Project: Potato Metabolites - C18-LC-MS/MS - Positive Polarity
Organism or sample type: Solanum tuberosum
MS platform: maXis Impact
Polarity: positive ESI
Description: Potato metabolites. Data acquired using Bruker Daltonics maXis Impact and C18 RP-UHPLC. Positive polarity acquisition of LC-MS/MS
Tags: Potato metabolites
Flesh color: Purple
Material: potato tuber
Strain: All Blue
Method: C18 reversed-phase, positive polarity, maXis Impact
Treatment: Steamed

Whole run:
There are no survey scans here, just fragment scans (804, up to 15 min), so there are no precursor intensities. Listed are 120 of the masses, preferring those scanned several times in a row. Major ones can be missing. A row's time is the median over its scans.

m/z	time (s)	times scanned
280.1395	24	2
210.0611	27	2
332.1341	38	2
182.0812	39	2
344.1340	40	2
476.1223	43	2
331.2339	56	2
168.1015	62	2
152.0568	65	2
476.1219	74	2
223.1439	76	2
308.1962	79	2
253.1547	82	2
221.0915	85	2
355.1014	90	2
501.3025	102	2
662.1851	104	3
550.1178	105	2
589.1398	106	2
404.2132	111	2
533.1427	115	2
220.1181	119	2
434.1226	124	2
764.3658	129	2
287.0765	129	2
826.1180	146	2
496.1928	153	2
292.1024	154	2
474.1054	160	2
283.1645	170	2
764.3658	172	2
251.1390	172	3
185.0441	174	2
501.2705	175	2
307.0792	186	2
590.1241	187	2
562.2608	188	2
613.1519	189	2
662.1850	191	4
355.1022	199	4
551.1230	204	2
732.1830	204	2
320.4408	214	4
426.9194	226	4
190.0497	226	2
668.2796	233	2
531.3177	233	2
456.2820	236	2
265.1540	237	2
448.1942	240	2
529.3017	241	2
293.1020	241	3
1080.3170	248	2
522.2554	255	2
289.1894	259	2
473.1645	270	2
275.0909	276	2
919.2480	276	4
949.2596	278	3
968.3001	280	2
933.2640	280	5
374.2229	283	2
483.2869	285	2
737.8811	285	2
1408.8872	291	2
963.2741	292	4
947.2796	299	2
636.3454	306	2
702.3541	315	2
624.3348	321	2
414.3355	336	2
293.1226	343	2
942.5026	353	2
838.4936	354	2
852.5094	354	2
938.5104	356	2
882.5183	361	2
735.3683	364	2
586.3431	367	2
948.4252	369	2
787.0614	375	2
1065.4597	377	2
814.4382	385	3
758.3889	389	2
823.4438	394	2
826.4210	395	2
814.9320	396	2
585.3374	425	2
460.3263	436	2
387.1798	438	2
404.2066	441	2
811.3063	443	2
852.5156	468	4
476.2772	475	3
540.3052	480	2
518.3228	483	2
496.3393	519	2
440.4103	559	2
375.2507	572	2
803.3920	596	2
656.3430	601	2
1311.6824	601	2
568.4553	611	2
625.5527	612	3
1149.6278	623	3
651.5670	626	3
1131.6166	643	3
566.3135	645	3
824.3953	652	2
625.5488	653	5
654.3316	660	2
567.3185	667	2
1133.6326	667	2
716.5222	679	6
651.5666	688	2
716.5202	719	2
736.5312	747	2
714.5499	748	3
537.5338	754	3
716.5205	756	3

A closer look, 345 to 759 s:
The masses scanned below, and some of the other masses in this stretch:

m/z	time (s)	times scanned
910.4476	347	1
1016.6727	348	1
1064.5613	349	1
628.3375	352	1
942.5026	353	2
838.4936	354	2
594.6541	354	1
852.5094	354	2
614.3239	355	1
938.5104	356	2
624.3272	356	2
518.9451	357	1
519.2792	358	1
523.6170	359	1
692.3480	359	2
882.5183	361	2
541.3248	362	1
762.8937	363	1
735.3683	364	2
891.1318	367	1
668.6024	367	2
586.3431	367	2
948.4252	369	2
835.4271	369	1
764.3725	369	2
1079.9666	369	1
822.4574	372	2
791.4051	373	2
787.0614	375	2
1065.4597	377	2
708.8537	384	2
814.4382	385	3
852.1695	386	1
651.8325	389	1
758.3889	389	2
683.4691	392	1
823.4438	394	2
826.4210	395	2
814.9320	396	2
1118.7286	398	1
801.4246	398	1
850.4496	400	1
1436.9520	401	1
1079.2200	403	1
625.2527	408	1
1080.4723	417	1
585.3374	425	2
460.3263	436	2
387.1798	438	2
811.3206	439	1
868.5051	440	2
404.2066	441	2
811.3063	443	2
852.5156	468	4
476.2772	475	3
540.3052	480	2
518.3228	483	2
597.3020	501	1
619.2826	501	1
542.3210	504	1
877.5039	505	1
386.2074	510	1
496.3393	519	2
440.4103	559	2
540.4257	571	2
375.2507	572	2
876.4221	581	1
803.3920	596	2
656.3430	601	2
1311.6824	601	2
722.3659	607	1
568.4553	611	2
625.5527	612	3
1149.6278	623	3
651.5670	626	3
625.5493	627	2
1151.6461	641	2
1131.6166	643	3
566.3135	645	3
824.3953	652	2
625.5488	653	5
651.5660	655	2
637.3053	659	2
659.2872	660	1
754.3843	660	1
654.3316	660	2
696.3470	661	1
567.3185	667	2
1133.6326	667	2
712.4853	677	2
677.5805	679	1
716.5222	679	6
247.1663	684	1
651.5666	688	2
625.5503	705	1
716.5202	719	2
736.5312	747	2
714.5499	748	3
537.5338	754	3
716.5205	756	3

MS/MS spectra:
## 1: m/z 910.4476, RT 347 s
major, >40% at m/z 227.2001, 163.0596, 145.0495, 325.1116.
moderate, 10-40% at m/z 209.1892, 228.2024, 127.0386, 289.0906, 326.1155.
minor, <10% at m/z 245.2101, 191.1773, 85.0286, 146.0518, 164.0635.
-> By mass alone: 85.0286 C4H5O2+. Formula: undetermined. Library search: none.

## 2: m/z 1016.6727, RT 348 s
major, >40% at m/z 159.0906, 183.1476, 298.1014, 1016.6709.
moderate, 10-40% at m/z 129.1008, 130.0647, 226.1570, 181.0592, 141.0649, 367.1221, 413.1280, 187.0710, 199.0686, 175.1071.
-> By mass alone: 130.0647 C9H8N+. Commonly read as 130.0647 (indole methylene), though other structures fit. Formula: undetermined. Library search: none.

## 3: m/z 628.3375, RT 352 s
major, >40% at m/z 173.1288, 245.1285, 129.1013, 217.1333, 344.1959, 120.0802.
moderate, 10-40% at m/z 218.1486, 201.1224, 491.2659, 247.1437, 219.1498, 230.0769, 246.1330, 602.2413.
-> Formula: undetermined. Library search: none.

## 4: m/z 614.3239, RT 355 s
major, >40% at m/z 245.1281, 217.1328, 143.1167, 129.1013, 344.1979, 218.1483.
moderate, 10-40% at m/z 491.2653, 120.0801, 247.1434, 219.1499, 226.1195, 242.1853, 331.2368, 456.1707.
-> Formula: undetermined. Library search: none.

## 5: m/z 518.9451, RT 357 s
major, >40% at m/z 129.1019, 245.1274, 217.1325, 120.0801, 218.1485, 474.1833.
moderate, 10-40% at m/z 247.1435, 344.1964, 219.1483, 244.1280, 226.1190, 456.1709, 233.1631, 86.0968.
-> By mass alone: 86.0968 C5H12N+. Commonly read as 86.0968 (leucine or isoleucine immonium), though other structures fit. Formula: undetermined. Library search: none.

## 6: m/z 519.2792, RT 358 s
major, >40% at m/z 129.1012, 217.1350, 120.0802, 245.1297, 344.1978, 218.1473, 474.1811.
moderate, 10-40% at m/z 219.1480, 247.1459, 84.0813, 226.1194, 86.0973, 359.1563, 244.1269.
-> By mass alone: 86.0973 C5H12N+, 84.0813 C5H10N+. Commonly read as 86.0973 (leucine or isoleucine immonium), 84.0813 (lysine or pipecolate immonium), though other structures fit. Formula: undetermined. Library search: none.

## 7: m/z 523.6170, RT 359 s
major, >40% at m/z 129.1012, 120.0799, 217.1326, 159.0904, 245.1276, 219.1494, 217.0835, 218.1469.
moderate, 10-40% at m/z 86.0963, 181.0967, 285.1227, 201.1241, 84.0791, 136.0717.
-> By mass alone: 86.0963 C5H12N+. Commonly read as 86.0963 (leucine or isoleucine immonium), though other structures fit. Formula: undetermined. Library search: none.

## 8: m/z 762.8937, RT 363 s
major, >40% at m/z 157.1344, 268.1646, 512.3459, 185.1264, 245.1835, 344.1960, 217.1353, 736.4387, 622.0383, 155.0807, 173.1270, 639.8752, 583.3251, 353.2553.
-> By mass alone: 157.1344 C8H17N2O+. Formula: undetermined. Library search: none.

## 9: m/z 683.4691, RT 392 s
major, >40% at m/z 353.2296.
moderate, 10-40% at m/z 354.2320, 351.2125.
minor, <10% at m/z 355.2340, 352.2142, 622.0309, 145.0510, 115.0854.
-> Best ion formula, uncertain: C36H68NaO10+. Estimated probability 0.52.

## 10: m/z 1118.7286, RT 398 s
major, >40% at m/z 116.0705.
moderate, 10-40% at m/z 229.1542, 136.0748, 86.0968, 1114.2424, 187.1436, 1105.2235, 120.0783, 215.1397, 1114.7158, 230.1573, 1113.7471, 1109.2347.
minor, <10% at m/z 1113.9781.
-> By mass alone: 116.0705 C5H10NO2+, 86.0968 C5H12N+. Commonly read as 86.0968 (leucine or isoleucine immonium), though other structures fit. Formula: undetermined. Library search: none.

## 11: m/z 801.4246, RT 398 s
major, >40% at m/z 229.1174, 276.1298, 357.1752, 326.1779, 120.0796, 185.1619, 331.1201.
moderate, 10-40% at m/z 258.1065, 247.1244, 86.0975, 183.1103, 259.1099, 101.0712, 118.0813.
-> By mass alone: 101.0712 C4H9N2O+, 86.0975 C5H12N+. Commonly read as 86.0975 (leucine or isoleucine immonium), though other structures fit. Formula: undetermined. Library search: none.

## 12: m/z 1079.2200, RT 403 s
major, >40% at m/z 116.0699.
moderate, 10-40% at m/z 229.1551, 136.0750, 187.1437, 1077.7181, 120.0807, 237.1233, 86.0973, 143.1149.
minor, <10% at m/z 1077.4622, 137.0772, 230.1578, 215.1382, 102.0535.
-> By mass alone: 120.0807 C8H10N+, 116.0699 C5H10NO2+, 102.0535 C4H8NO2+, 86.0973 C5H12N+. Commonly read as 120.0807 (phenylalanine immonium), though other structures fit. Formula: undetermined. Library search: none.

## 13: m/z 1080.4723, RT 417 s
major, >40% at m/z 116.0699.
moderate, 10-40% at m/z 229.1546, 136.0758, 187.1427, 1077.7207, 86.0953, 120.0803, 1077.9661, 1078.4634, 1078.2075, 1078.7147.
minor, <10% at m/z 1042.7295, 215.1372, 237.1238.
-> By mass alone: 116.0699 C5H10NO2+, 86.0953 C5H12N+. Commonly read as 86.0953 (leucine or isoleucine immonium), though other structures fit. Formula: undetermined. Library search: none.

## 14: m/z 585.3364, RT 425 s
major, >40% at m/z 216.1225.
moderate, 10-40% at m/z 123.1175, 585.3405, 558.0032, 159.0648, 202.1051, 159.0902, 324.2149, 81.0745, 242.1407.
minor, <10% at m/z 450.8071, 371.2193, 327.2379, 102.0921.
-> By mass alone: 123.1175 C9H15+, 102.0921 C5H12NO+. Formula: undetermined. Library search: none.

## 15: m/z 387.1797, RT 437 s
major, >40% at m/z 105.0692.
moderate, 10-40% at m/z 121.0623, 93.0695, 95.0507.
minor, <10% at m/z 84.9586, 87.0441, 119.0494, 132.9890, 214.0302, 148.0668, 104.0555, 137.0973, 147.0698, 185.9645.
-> C22H27O6+; most likely C22H26O6 as [M+H]+. No structure assigned. Estimated probability 0.74.
Annotated peaks: m/z 87.0441 C4H7O2+; m/z 93.0695 C7H9+; m/z 105.0692 C8H9+; m/z 119.0494 C8H7O+; m/z 137.0973 C9H13O+
Candidates for C22H26O6 [M+H]+, with the chance of each: Cc1ccc(C2OC3COC(c4ccc(C)cc4)OC3C(C(O)CO)O2)cc1: 39%; C=C(C)C1CCC2=CC(OC2=O)C2(C)CC2C(=O)C=C(C)C(=O)C1OC(C)=O: 6%; Cc1ccc(C2OC3COC(c4ccccc4C)OC3C(C(O)CO)O2)cc1: 6%; Cc1cccc(C2OC3COC(c4cccc(C)c4)OC3C(C(O)CO)O2)c1: 4%; not listed: 45%

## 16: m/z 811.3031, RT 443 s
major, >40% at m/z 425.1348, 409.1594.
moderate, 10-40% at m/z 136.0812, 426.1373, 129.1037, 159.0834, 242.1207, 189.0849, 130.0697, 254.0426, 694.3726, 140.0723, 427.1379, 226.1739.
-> Formula: undetermined. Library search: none.

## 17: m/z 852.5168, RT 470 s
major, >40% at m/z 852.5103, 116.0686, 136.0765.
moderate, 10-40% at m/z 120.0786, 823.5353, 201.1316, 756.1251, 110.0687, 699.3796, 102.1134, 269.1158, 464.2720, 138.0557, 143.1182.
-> By mass alone: 138.0557 C7H8NO2+, 136.0765 C8H10NO+. Commonly read as 136.0765 (tyrosine immonium), though other structures fit. Formula: undetermined. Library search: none.

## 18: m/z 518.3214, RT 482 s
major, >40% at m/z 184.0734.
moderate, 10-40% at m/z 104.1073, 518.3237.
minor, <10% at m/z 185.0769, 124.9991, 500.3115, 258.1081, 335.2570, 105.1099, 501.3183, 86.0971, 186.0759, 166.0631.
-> lysophosphatidylcholine; LPC 18:3; C26H48NO7P; [M+H]+.
Annotated peaks: m/z 104.1073 C5H14NO+; m/z 124.9991 C2H6O4P+; m/z 184.0734 C5H15NO4P+; m/z 500.3115 C26H47NO6P+; m/z 518.3237 C26H49NO7P+ precursor

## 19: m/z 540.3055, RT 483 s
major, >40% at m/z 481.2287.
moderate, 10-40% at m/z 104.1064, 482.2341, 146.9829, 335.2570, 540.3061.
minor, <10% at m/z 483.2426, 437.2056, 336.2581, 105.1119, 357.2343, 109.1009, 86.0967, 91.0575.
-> Appears at about the same time as scan 18, and together they fit one molecule, C26H48NO7P, as [M+H]+ there and [M+Na]+ here. That would make the ion C26H48NNaO7P+.
Annotated peaks: m/z 104.1064 C5H14NO+; m/z 437.2056 C21H35NaO6P+; m/z 481.2287 C23H39NaO7P+; m/z 540.3061 C26H48NNaO7P+ precursor

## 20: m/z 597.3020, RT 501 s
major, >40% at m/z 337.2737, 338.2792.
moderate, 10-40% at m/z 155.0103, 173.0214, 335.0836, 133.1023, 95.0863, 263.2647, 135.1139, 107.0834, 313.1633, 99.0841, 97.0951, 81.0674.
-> Tentatively the lipid LPI 18:2 (C27H49O12P, [M+H]+). Estimated probability 0.56.
Annotated peaks: m/z 95.0863 C7H11+; m/z 133.1023 C10H13+; m/z 155.0103 C3H8O5P+; m/z 313.1633 C16H25O6+; m/z 337.2737 C21H37O3+

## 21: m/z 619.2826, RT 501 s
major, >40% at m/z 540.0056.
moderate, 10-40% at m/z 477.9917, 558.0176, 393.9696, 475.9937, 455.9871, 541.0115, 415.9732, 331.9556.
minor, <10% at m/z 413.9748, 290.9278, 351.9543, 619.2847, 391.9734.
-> Appears at about the same time as scan 20, and the two masses fit one molecule, C27H49O12P, as [M+H]+ there and [M+Na]+ here. So this ion is probably C27H49NaO12P+.

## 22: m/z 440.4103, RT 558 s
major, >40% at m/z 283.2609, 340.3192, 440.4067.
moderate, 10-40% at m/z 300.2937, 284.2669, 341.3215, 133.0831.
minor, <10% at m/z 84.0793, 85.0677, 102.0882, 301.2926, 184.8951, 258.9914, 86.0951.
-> Best ion formula, uncertain: C27H54NO3+. Estimated probability 0.53.
Annotated peaks: m/z 84.0793 C5H10N+; m/z 86.0951 C5H12N+; m/z 283.2609 C18H35O2+; m/z 340.3192 C21H42NO2+; m/z 440.4067 C27H54NO3+ precursor

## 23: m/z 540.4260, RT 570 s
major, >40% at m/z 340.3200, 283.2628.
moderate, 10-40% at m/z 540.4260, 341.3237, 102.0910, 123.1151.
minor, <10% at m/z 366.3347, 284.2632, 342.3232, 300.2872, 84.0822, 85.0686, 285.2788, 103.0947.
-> C31H58NO6+; most likely C31H57NO6 as [M+H]+. No structure assigned. Estimated probability 0.80. Class: Fatty Acyls.
Annotated peaks: m/z 102.0910 C5H12NO+; m/z 283.2628 C18H35O2+; m/z 300.2872 C18H38NO2+; m/z 340.3200 C21H42NO2+; m/z 366.3347 C23H44NO2+; m/z 540.4260 C31H58NO6+ precursor
Candidates for C31H57NO6 [M+H]+, with the chance of each: CCCCCCCCCCCCCCCC(=O)OCCN1C(C)(C)CC(OC(=O)CCC(=O)O)CC1(C)C (in silico): 23%; not listed: 77%

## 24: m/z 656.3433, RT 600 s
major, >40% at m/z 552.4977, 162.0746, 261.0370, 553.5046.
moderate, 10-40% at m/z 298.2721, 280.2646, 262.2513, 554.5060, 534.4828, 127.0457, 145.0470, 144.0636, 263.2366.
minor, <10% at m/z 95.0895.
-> Formula: undetermined. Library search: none.

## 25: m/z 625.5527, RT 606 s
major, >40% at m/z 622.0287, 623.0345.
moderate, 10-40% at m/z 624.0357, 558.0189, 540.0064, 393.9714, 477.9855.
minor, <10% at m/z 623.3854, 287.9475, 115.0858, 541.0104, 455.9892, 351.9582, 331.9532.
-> Ion formula C37H73N2O5+; adduct and structure open. Much of the strong signal is not assigned to this ion.

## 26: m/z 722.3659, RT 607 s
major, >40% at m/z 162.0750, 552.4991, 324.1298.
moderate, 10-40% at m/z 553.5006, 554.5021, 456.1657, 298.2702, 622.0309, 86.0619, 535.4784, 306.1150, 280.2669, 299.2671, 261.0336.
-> Formula: undetermined. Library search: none.

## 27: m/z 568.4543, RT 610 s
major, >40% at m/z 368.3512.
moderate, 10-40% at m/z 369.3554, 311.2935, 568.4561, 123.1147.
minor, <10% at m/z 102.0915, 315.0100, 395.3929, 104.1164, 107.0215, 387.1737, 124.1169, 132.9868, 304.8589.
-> C33H62NO6+; most likely C33H61NO6 as [M+H]+. No structure assigned. This scan alone may not settle the call. Estimated probability 0.79.
Annotated peaks: m/z 102.0915 C5H12NO+; m/z 311.2935 C20H39O2+; m/z 368.3512 C23H46NO2+; m/z 568.4561 C33H62NO6+ precursor
Candidates for C33H61NO6 [M+H]+, with the chance of each: CCCCCCCCCCCCCCCCCC(=O)OCCN1C(C)(C)CC(OC(=O)CCC(=O)O)CC1(C)C (in silico): 15%; not listed: 85%

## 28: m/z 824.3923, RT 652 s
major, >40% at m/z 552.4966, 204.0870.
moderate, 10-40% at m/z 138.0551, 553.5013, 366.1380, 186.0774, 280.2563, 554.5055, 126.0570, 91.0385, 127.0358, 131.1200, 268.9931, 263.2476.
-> By mass alone: 91.0385 C3H7O3+. Formula: undetermined. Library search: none.

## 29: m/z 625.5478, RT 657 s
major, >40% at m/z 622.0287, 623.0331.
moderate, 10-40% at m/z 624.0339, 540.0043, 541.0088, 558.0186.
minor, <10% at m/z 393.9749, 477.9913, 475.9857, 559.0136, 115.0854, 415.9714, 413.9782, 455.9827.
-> Ion formula C37H73N2O5+; adduct and structure open. This scan alone may not settle the call. Much of the strong signal is not assigned to this ion.

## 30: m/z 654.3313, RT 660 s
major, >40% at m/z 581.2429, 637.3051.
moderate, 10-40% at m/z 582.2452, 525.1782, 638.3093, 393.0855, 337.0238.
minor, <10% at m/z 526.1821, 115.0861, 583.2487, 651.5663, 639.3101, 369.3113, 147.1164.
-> Best ion formula, uncertain: C33H54NO8P2+. The call may need more than this one scan. Estimated probability 0.55.
Annotated peaks: m/z 147.1164 C11H15+; m/z 369.3113 C26H41O+; m/z 393.0855 C15H23O8P2+; m/z 525.1782 C25H35O8P2+; m/z 581.2429 C29H43O8P2+; m/z 637.3051 C33H51O8P2+
Candidates for C33H50O8P2 [M+NH4]+, with the chance of each: CC(C)(C)c1ccc(OP2(=O)OCC3(CO2)COP(=O)(Oc2ccc(C(C)(C)C)cc2C(C)(C)C)OC3)c(C(C)(C)C)c1: 30%; not listed: 70%

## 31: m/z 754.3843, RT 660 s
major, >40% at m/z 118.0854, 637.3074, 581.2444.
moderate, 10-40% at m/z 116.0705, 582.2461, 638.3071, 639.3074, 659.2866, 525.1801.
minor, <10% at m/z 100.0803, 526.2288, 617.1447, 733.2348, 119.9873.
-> By mass alone: 118.0854 C5H12NO2+, 116.0705 C5H10NO2+. Formula: undetermined. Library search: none.

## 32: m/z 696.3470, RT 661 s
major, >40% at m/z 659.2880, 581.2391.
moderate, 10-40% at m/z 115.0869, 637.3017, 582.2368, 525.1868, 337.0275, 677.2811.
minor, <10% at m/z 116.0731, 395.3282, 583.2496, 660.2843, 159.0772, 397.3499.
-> Candidate ion formulas, none certain: C39H44F2N7O3+ 0.99. Top candidate: [M+H]+ of C39H43F2N7O3. If C39H44F2N7O3+: assigned ions: 637.3017 C38H39F2N4O3+, 583.2496 C34H33F2N4O3+, 582.2368 C32H30F2N7O2+, 581.2391 C34H31F2N4O3+, 525.1868 C29H23F2N6O2+, 115.0869 C5H11N2O+. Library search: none.

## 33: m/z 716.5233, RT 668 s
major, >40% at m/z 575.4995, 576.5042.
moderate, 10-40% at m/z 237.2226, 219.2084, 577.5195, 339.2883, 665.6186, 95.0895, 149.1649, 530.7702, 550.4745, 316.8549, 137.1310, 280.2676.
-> phosphatidylethanolamine; PE 34:2; C39H74NO8P; [M+H]+.
Annotated peaks: m/z 137.1310 C10H17+; m/z 219.2084 C16H27+; m/z 237.2226 C16H29O+; m/z 339.2883 C21H39O3+; m/z 575.4995 C37H67O4+; m/z 577.5195 C37H69O4+

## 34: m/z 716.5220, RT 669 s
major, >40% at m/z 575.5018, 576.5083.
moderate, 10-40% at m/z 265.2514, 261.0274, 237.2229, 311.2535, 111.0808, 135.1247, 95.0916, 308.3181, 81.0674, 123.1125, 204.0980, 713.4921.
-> Lipid: PE 34:2 (C39H74NO8P, [M+H]+). Sum composition; the individual chains are not resolved.
Annotated peaks: m/z 111.0808 C7H11O+; m/z 237.2229 C16H29O+; m/z 265.2514 C18H33O+; m/z 575.5018 C37H67O4+; m/z 576.5083 C33H71NO4P+

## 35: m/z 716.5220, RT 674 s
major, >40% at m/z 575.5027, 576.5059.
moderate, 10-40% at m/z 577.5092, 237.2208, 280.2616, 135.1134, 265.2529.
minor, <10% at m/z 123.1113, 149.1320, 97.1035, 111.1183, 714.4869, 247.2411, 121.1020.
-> phosphatidylethanolamine; PE 34:2; C39H74NO8P; [M+H]+. Sum composition; the individual chains are not resolved.
Annotated peaks: m/z 121.1020 C9H13+; m/z 149.1320 C11H17+; m/z 237.2208 C16H29O+; m/z 247.2411 C18H31+; m/z 265.2529 C18H33O+; m/z 280.2616 C18H34NO+; m/z 575.5027 C37H67O4+

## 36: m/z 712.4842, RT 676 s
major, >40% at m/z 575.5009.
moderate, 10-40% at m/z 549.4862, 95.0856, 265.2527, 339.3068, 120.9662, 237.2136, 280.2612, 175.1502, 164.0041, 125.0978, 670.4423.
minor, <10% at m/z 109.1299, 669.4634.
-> Tentatively the lipid PE 34:4 (C39H70NO8P, [M+H]+). This scan alone may not settle the call. Estimated probability 0.69.
Annotated peaks: m/z 95.0856 C7H11+; m/z 265.2527 C18H33O+; m/z 280.2612 C18H34NO+; m/z 339.3068 C25H39+; m/z 549.4862 C35H65O4+; m/z 575.5009 C37H67O4+; m/z 670.4423 C36H65NO8P+

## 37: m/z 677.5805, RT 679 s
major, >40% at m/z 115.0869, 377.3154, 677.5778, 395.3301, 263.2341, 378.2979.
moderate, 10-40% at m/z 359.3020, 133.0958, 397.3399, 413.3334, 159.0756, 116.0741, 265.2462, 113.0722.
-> By mass alone: 133.0958 C5H13N2O2+, 115.0869 C5H11N2O+, 113.0722 C5H9N2O+. Formula: undetermined. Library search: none.

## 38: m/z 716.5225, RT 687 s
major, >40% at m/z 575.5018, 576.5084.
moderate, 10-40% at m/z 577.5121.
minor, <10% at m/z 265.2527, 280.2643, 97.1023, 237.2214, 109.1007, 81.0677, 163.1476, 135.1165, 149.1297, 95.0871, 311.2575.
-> phosphatidylethanolamine; PE 34:2; C39H74NO8P; [M+H]+.
Annotated peaks: m/z 97.1023 C7H13+; m/z 109.1007 C8H13+; m/z 135.1165 C10H15+; m/z 163.1476 C12H19+; m/z 237.2214 C16H29O+; m/z 265.2527 C18H33O+; m/z 280.2643 C18H34NO+; m/z 311.2575 C19H35O3+; m/z 575.5018 C37H67O4+; m/z 576.5084 C33H71NO4P+

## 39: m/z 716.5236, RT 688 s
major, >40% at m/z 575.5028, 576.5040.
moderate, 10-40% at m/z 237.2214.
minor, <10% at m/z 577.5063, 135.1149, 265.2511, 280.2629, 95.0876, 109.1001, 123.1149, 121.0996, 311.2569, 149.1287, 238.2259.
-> Lipid: PE 34:2 (C39H74NO8P, [M+H]+). Only the total of carbons and double bonds is known.
Annotated peaks: m/z 109.1001 C8H13+; m/z 121.0996 C9H13+; m/z 237.2214 C16H29O+; m/z 265.2511 C18H33O+; m/z 280.2629 C18H34NO+; m/z 311.2569 C19H35O3+; m/z 575.5028 C37H67O4+

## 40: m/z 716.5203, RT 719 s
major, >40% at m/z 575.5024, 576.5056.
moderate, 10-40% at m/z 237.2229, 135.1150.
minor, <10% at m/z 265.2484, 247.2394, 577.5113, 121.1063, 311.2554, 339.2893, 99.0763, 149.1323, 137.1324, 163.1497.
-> Fragments are those of a phosphatidylethanolamine. Mass fits PE 34:2, C39H74NO8P, as [M+H]+. Sum composition; the individual chains are not resolved.
Annotated peaks: m/z 137.1324 C10H17+; m/z 149.1323 C11H17+; m/z 237.2229 C16H29O+; m/z 247.2394 C18H31+; m/z 311.2554 C19H35O3+; m/z 339.2893 C21H39O3+; m/z 575.5024 C37H67O4+

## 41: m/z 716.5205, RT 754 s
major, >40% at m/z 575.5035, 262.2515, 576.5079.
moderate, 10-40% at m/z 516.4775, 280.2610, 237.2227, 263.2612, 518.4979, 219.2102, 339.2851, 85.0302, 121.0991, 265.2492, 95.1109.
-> phosphatidylethanolamine; PE 34:2; C39H74NO8P; [M+H]+. Only the total of carbons and double bonds is known.
Annotated peaks: m/z 219.2102 C16H27+; m/z 237.2227 C16H29O+; m/z 262.2515 C18H32N+; m/z 280.2610 C18H34NO+; m/z 516.4775 C34H62NO2+; m/z 575.5035 C37H67O4+

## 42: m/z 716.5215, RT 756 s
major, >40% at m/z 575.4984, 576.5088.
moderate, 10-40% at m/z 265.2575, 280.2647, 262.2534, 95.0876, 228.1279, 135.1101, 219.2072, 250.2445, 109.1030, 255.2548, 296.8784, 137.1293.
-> phosphatidylethanolamine; PE 34:2; C39H74NO8P; [M+H]+.
Annotated peaks: m/z 262.2534 C18H32N+; m/z 280.2647 C18H34NO+; m/z 575.4984 C37H67O4+; m/z 576.5088 C33H71NO4P+

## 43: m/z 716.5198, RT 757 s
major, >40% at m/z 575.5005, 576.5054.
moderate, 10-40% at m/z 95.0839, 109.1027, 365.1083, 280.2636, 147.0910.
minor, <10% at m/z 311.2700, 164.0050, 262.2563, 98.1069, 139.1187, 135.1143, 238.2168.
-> Level 3: PE 34:2 | C39H74NO8P | [M+H]+.
Annotated peaks: m/z 95.0839 C7H11+; m/z 238.2168 C15H28NO+; m/z 280.2636 C18H34NO+; m/z 311.2700 C23H35+; m/z 575.5005 C37H67O4+; m/z 576.5054 C33H71NO4P+

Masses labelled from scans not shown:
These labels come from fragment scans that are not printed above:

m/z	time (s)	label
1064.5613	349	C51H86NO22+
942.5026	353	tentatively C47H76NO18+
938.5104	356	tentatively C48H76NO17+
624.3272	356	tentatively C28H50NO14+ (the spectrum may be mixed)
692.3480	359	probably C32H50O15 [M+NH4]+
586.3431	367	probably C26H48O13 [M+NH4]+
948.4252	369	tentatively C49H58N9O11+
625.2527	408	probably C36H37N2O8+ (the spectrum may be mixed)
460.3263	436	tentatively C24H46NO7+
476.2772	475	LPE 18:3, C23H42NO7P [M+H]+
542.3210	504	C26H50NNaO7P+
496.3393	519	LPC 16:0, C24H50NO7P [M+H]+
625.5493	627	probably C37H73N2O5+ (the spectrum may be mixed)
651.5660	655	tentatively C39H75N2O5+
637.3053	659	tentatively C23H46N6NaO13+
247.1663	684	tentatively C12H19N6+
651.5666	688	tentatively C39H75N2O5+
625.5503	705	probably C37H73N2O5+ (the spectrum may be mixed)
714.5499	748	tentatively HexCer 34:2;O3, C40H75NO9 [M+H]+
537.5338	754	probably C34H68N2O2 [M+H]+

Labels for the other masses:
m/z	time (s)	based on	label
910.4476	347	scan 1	unlabelled
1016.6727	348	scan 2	unlabelled
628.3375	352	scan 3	unlabelled
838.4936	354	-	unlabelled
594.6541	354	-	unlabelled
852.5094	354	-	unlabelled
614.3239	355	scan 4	unlabelled
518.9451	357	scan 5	unlabelled
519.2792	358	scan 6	unlabelled
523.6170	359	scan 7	unlabelled
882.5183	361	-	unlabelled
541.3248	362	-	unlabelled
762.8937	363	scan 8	unlabelled
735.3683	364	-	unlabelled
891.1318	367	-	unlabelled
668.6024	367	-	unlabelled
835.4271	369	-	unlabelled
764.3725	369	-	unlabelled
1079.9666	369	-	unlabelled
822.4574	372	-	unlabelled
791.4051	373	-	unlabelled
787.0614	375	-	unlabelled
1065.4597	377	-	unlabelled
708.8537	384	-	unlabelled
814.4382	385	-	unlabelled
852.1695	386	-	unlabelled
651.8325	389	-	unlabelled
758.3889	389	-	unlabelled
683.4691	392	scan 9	tentatively C36H68NaO10+
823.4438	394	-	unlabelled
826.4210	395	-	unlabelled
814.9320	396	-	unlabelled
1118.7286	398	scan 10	unlabelled
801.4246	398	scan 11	unlabelled
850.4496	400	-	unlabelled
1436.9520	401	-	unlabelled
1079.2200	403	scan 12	unlabelled
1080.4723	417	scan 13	unlabelled
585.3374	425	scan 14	unlabelled
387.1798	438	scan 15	probably C22H26O6 [M+H]+
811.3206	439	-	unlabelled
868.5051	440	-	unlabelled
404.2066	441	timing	probably [M+NH4]+ of the molecule that gives 387.1798 (C22H26O6)
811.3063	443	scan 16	unlabelled
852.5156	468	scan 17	unlabelled
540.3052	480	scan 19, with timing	probably [M+Na]+ of the molecule that gives 518.3228 (LPC 18:3)
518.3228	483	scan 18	LPC 18:3, C26H48NO7P [M+H]+
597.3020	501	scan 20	tentatively LPI 18:2, C27H49O12P [M+H]+
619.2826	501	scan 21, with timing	probably [M+Na]+ of the molecule that gives 597.3020 (tentatively LPI 18:2)
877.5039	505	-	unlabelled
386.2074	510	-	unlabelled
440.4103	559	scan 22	tentatively C27H54NO3+
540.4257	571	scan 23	probably C31H57NO6 [M+H]+
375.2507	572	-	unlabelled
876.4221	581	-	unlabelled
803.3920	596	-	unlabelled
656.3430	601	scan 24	unlabelled
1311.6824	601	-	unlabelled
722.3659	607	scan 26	unlabelled
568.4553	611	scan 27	probably C33H61NO6 [M+H]+
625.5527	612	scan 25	probably C37H73N2O5+ (the spectrum may be mixed)
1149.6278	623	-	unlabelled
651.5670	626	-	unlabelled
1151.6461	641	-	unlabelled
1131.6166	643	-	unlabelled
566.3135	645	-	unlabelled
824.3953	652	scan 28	unlabelled
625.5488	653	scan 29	probably C37H73N2O5+ (the spectrum may be mixed)
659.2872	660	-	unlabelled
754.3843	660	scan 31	unlabelled
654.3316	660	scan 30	tentatively C33H54NO8P2+
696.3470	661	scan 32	unlabelled
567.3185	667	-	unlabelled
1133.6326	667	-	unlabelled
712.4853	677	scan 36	tentatively PE 34:4, C39H70NO8P [M+H]+
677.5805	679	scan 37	unlabelled
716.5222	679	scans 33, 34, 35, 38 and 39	PE 34:2, C39H74NO8P [M+H]+
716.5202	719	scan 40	PE 34:2, C39H74NO8P [M+H]+
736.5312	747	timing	probably [M+Na]+ of the molecule that gives 714.5499 (tentatively HexCer 34:2;O3)
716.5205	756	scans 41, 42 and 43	PE 34:2, C39H74NO8P [M+H]+

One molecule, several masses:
- At 438 s, 2 masses probably come from one molecule, C22H26O6: 387.1798 [M+H]+ and 404.2066 [M+NH4]+.
- At 483 s, 2 masses probably come from one molecule, LPC 18:3 (C26H48NO7P): 518.3228 [M+H]+ and 540.3052 [M+Na]+.
- At 501 s, 2 masses probably come from one molecule, tentatively LPI 18:2 (C27H49O12P): 597.3020 [M+H]+ and 619.2826 [M+Na]+.
- At 748 s, 2 masses probably come from one molecule, tentatively HexCer 34:2;O3 (C40H75NO9): 714.5499 [M+H]+ and 736.5312 [M+Na]+.